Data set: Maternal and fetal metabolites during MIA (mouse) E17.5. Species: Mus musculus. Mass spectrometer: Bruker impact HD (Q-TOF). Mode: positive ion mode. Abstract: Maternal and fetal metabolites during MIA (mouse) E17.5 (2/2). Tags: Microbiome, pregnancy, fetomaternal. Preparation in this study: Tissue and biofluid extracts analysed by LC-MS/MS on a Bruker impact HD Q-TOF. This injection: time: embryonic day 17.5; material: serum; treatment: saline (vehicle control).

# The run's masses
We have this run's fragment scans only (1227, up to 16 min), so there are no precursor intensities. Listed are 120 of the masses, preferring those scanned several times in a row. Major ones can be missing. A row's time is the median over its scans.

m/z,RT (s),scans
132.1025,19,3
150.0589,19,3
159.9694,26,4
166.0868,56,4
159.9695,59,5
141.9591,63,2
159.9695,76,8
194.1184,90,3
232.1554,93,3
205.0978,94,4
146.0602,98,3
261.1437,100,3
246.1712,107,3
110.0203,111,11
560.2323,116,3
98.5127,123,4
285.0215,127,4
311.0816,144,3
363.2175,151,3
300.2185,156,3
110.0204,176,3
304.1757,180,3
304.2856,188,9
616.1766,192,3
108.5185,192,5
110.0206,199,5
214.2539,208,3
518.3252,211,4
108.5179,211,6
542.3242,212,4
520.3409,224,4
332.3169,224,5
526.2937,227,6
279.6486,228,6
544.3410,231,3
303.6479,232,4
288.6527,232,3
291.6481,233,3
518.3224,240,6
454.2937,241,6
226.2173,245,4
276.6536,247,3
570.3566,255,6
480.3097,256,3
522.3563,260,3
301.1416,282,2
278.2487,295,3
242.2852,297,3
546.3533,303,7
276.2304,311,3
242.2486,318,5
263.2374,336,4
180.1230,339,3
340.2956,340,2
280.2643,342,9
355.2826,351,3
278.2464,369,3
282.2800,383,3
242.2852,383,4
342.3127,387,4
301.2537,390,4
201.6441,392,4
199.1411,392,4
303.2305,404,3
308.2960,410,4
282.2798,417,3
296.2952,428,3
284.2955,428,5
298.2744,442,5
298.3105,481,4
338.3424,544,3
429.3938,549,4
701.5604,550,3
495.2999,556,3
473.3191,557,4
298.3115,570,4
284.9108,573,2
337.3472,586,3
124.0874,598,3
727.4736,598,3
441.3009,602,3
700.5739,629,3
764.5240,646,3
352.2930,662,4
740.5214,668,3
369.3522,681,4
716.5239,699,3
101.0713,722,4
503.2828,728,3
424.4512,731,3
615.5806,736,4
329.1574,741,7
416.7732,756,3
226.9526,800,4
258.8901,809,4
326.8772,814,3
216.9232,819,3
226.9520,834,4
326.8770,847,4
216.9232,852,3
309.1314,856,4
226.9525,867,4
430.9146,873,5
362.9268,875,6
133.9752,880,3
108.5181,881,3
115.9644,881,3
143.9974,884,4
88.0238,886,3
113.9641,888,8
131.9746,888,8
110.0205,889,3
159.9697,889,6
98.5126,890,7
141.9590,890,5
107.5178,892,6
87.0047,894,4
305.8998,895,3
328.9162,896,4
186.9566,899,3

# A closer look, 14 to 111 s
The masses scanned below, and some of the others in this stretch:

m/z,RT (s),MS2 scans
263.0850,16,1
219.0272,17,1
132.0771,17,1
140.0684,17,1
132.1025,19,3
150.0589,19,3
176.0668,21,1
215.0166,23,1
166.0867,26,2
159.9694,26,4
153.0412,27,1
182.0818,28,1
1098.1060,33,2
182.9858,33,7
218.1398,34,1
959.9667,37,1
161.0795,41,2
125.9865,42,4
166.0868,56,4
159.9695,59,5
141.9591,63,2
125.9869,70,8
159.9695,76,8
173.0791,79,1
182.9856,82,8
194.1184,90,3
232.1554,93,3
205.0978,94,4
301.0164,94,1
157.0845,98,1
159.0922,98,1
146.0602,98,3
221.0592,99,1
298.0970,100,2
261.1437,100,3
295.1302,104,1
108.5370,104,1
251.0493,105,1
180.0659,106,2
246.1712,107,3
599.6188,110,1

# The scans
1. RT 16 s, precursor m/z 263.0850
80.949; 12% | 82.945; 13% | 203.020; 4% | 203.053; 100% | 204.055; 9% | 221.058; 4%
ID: Tentative formulas, best first: C13H15N2O2S+, score 0.08. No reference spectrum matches.

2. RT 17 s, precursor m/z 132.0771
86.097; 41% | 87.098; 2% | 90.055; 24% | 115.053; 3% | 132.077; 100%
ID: Composition C4H10N3O2+; not identified further.

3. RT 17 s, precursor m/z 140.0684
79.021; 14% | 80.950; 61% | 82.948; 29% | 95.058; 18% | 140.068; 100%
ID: Composition C5H11NNaO2+; not identified further. This ion alone may not settle the call. Much of the strong signal is not assigned to this ion.

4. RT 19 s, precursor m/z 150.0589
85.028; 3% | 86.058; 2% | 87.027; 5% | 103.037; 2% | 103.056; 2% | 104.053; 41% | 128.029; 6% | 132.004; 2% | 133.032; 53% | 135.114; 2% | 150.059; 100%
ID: [M+H]+ of C5H11NO2S, probably Methionine, CSCCC(N)C(=O)O. Estimated probability 0.79. Likely class: Carboxylic acids and derivatives. This scan alone may not settle the call.
Peaks: 85.028: C4H5O2+ | 87.027: C4H7S+ (CH5NO2 lost) | 104.053: C4H10NS+ (CH2O2 lost) | 133.032: C5H9O2S+ (NH3 lost) | 150.059: precursor
Ranked candidates for C5H11NO2S [M+H]+: 79% Methionine, CSCCC(N)C(=O)O | 21% other

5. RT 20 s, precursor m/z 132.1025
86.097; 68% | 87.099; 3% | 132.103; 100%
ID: Ion C6H14NO2+, likely [M+H]+ of C6H13NO2; structure open. Estimated probability 0.99. Likely class: Carboxylic acids and derivatives.
Peaks: 86.097: C5H12N+ (CH2O2 lost) | 132.103: precursor
Ranked candidates for C6H13NO2 [M+H]+: 10% 2-(propylamino)propanoic acid, CCCNC(C)C(=O)O | 9% Leucine, CC(C)CC(N)C(=O)O | 81% other

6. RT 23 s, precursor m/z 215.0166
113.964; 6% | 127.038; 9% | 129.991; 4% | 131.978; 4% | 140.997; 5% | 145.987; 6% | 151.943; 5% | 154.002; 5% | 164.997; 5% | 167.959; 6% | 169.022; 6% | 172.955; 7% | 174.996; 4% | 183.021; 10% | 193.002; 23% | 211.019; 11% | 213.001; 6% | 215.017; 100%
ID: Composition C6H8NaO7+; not identified further. This ion alone may not settle the call.

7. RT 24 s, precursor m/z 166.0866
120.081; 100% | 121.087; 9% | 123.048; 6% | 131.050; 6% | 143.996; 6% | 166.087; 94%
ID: Ion C9H12NO2+, likely [M+H]+ of C9H11NO2; structure open. Estimated probability 0.97.
Peaks: 120.081: C8H10N+ (CH2O2 lost) | 131.050: C9H7O+ (H2O + NH3 lost) | 166.087: precursor
Ranked candidates: 19% Cinnamic acid, O=C(O)C=Cc1ccccc1 as [M+NH4]+ | 6% Phenylalanine, NC(Cc1ccccc1)C(=O)O as [M+H]+ | 75% other

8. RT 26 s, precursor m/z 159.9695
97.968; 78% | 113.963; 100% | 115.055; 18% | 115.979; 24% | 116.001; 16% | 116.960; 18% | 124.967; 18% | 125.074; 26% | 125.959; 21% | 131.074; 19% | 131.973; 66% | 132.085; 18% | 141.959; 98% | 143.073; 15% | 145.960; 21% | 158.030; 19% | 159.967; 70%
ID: Likely inorganic or metal-containing ion. Estimated probability 0.80.

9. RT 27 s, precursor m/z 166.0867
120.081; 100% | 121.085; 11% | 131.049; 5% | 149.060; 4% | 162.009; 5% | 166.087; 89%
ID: [M+H]+ of C9H11NO2, probably Phenylalanine, NC(Cc1ccccc1)C(=O)O. Estimated probability 0.86. Likely class: Carboxylic acids and derivatives.
Peaks: 120.081: C8H10N+ phenylalanine immonium | 131.049: C9H7O+ (H2O + NH3 lost) | 149.060: C9H9O2+ (NH3 lost) | 166.087: precursor
Ranked candidates for C9H11NO2 [M+H]+: 86% Phenylalanine, NC(Cc1ccccc1)C(=O)O | 14% other

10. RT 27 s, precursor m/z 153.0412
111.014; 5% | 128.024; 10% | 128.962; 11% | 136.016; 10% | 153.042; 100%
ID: Best ion formula, uncertain: C5H5N4O2+.

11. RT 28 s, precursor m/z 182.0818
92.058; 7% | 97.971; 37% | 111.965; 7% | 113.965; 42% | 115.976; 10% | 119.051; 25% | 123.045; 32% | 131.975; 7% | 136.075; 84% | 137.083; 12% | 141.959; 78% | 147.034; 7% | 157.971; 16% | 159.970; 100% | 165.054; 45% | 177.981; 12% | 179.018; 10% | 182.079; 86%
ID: Neutral losses: NH3 to 165.054, CH2O2 to 136.075. No confident formula. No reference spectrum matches.

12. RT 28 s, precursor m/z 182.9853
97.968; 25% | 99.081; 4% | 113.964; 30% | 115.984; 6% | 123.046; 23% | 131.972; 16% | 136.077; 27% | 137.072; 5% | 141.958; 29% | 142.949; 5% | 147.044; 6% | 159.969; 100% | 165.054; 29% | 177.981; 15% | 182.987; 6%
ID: Likely inorganic or metal-containing ion. Estimated probability 0.80.

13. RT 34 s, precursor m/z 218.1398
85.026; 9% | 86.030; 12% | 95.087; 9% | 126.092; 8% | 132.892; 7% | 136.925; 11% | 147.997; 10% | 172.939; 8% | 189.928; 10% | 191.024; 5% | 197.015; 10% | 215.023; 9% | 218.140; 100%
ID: Best ion formula, uncertain: C10H20NO4+. This scan alone may not settle the call.

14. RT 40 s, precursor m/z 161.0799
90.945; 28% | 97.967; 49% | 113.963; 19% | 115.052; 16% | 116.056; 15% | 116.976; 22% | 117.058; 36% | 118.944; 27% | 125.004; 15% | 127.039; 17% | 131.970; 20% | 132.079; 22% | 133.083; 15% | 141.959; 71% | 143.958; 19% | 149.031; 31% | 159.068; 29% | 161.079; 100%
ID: No confident formula. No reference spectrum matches.

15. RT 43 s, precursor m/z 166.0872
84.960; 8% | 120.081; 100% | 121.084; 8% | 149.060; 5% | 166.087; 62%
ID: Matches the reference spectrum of Phenylalanine. Formula C9H11NO2, ion [M+H]+, structure NC(Cc1ccccc1)C(=O)O. Class: Organic acids and derivatives / Carboxylic acids and derivatives.
Peaks: 120.081: C8H10N+ (CH2O2 lost) | 149.060: C9H9O2+ (NH3 lost) | 166.087: precursor

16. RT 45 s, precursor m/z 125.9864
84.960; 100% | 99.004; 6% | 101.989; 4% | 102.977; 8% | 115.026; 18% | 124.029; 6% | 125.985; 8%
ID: Reads as calcium adduct ion (CaC3H4NO2+). This scan alone may not settle the call. Estimated probability 0.75.

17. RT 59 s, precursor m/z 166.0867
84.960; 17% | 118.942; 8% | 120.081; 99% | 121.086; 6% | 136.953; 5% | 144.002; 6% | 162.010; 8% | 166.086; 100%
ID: [M+H]+ of C9H11NO2, probably Phenylalanine, NC(Cc1ccccc1)C(=O)O. Estimated probability 0.87. Likely class: Carboxylic acids and derivatives. This scan alone may not settle the call.
Peaks: 120.081: C8H10N+ phenylalanine immonium | 166.086: precursor
Ranked candidates for C9H11NO2 [M+H]+: 87% Phenylalanine, NC(Cc1ccccc1)C(=O)O | 13% other

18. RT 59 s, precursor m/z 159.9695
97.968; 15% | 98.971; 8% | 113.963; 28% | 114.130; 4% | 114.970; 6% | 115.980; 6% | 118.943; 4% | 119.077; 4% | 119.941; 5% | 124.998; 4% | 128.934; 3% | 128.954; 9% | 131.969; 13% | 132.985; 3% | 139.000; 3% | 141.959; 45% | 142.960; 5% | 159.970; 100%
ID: Likely inorganic or metal-containing ion. Estimated probability 0.80.

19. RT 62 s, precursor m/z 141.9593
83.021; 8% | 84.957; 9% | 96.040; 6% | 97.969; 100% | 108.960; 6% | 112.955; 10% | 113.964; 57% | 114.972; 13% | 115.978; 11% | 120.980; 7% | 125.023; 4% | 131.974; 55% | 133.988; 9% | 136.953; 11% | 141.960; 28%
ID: Likely inorganic or metal-containing ion. Estimated probability 0.80.

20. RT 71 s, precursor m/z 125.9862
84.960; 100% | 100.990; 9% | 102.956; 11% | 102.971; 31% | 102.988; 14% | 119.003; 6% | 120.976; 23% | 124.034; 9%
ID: Likely inorganic or metal-containing ion. Estimated probability 0.80.

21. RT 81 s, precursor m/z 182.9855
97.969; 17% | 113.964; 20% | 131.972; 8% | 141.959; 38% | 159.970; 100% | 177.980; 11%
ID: Likely inorganic or metal-containing ion. Estimated probability 0.80.

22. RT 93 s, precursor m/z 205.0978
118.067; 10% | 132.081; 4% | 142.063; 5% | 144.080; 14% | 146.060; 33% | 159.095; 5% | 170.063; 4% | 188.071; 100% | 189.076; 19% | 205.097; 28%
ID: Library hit: Tryptophan; C11H12N2O2; [M+H]+; NC(Cc1c[nH]c2ccccc12)C(=O)O. Alternative with the same formula: O=C(O)CNCc1c[nH]c2ccccc12. (Organoheterocyclic compounds > Indoles and derivatives).
Peaks: 132.081: C9H10N+ (C2H3NO2 lost) | 144.080: C10H10N+ (CH3NO2 lost) | 146.060: C9H8NO+ (C2H5NO lost) | 188.071: C11H10NO2+ (NH3 lost) | 205.097: precursor

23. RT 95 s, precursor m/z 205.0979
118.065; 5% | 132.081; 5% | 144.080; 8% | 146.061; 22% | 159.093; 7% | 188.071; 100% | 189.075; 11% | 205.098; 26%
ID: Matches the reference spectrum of Tryptophan. Formula C11H12N2O2, ion [M+H]+, structure NC(Cc1c[nH]c2ccccc12)C(=O)O. Could also be O=C(O)CNCc1c[nH]c2ccccc12.
Peaks: 118.065: C8H8N+ (C3H5NO2 lost) | 132.081: C9H10N+ (C2H3NO2 lost) | 144.080: C10H10N+ (CH3NO2 lost) | 146.061: C9H8NO+ (C2H5NO lost) | 188.071: C11H10NO2+ (NH3 lost) | 205.098: precursor

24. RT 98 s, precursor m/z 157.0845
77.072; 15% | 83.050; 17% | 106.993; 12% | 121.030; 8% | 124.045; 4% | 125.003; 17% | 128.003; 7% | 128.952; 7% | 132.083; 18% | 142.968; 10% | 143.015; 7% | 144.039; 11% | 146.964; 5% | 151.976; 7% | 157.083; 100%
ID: No confident formula. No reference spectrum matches.

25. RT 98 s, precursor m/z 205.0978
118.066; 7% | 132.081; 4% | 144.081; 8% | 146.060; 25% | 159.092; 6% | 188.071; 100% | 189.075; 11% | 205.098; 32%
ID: Putatively Tryptophan (C11H12N2O2, [M+H]+): c1[nH]c2ccccc2c1CC(N)C(=O)O Ambiguous: O=C(O)CNCc1c[nH]c2ccccc12 fits too.
Peaks: 118.066: C8H8N+ (C3H5NO2 lost) | 132.081: C9H10N+ (C2H3NO2 lost) | 144.081: C10H10N+ (CH3NO2 lost) | 146.060: C9H8NO+ (C2H5NO lost) | 159.092: C10H11N2+ (CH2O2 lost) | 188.071: C11H10NO2+ (NH3 lost) | 205.098: precursor

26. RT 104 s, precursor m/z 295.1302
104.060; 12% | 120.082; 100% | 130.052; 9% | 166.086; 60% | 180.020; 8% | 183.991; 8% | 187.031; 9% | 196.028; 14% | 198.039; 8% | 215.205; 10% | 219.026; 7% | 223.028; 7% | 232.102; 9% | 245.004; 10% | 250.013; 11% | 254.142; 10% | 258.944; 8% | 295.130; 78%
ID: Ion C14H19N2O5+, likely [M+H]+ of C14H18N2O5; structure open. Estimated probability 0.98. Likely class: Carboxylic acids and derivatives.
Peaks: 120.082: C8H10N+ (C6H9NO5 lost) | 166.086: C9H12NO2+ (C5H7NO3 lost) | 198.039: C8H8NO5+ (C6H11N lost) | 295.130: precursor
Ranked candidates for C14H18N2O5 [M+H]+: 35% Glutamylphenylalanine, NC(CCC(=O)NC(Cc1ccccc1)C(=O)O)C(=O)O | 65% other

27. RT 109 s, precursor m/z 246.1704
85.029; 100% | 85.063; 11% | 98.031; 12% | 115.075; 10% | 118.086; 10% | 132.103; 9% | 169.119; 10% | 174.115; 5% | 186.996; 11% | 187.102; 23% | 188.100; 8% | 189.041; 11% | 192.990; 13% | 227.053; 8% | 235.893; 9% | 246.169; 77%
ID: Composition C12H24NO4+; not identified further. Estimated probability 0.98.
Peaks: 85.029: C4H5O2+ (C8H19NO2 lost) | 115.075: C6H11O2+ (C6H13NO2 lost) | 118.086: C5H12NO2+ (C7H12O2 lost) | 246.169: precursor

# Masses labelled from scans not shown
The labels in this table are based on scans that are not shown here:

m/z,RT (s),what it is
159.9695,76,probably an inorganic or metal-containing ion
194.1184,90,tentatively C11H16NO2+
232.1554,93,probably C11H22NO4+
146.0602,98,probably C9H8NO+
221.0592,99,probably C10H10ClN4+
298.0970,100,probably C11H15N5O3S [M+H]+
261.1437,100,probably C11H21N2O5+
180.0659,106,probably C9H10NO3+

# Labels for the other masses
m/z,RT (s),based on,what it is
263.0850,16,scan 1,unassigned
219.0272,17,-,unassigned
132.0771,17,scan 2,probably C4H10N3O2+
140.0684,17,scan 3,probably C5H11NNaO2+ (the spectrum may be mixed)
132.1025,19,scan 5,probably C6H13NO2 [M+H]+
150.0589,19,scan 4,"likely Methionine, C5H11NO2S [M+H]+"
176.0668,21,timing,probably [M+2Na-H]+ of the molecule that gives 132.1025 (C6H13NO2)
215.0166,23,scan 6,probably C6H8NaO7+
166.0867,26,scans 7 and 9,"likely Phenylalanine, C9H11NO2 [M+H]+"
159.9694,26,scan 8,probably an inorganic or metal-containing ion
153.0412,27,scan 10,tentatively C5H5N4O2+
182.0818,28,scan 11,unassigned
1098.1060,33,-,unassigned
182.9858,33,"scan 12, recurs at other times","probably an inorganic or metal-containing ion (perhaps background, or a peak's tail)"
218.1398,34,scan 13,tentatively C10H20NO4+
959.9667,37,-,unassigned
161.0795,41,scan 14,unassigned
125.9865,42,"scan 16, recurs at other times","probably a calcium adduct ion (perhaps background, or a peak's tail)"
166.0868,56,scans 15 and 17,"putatively Phenylalanine, C9H11NO2 [M+H]+"
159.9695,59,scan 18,probably an inorganic or metal-containing ion
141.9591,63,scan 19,probably an inorganic or metal-containing ion
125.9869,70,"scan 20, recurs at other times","probably an inorganic or metal-containing ion (perhaps background, or a peak's tail)"
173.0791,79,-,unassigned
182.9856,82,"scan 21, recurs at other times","probably an inorganic or metal-containing ion (perhaps background, or a peak's tail)"
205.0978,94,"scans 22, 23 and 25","putatively Tryptophan or an isomer, C11H12N2O2 [M+H]+"
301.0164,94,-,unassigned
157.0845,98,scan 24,unassigned
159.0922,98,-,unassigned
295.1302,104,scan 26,probably C14H18N2O5 [M+H]+
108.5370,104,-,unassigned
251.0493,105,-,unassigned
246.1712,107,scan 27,C12H24NO4+
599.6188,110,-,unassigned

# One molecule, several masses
- At 19 s, 2 masses probably come from one molecule, C6H13NO2: 132.1025 [M+H]+ and 176.0668 [M+2Na-H]+.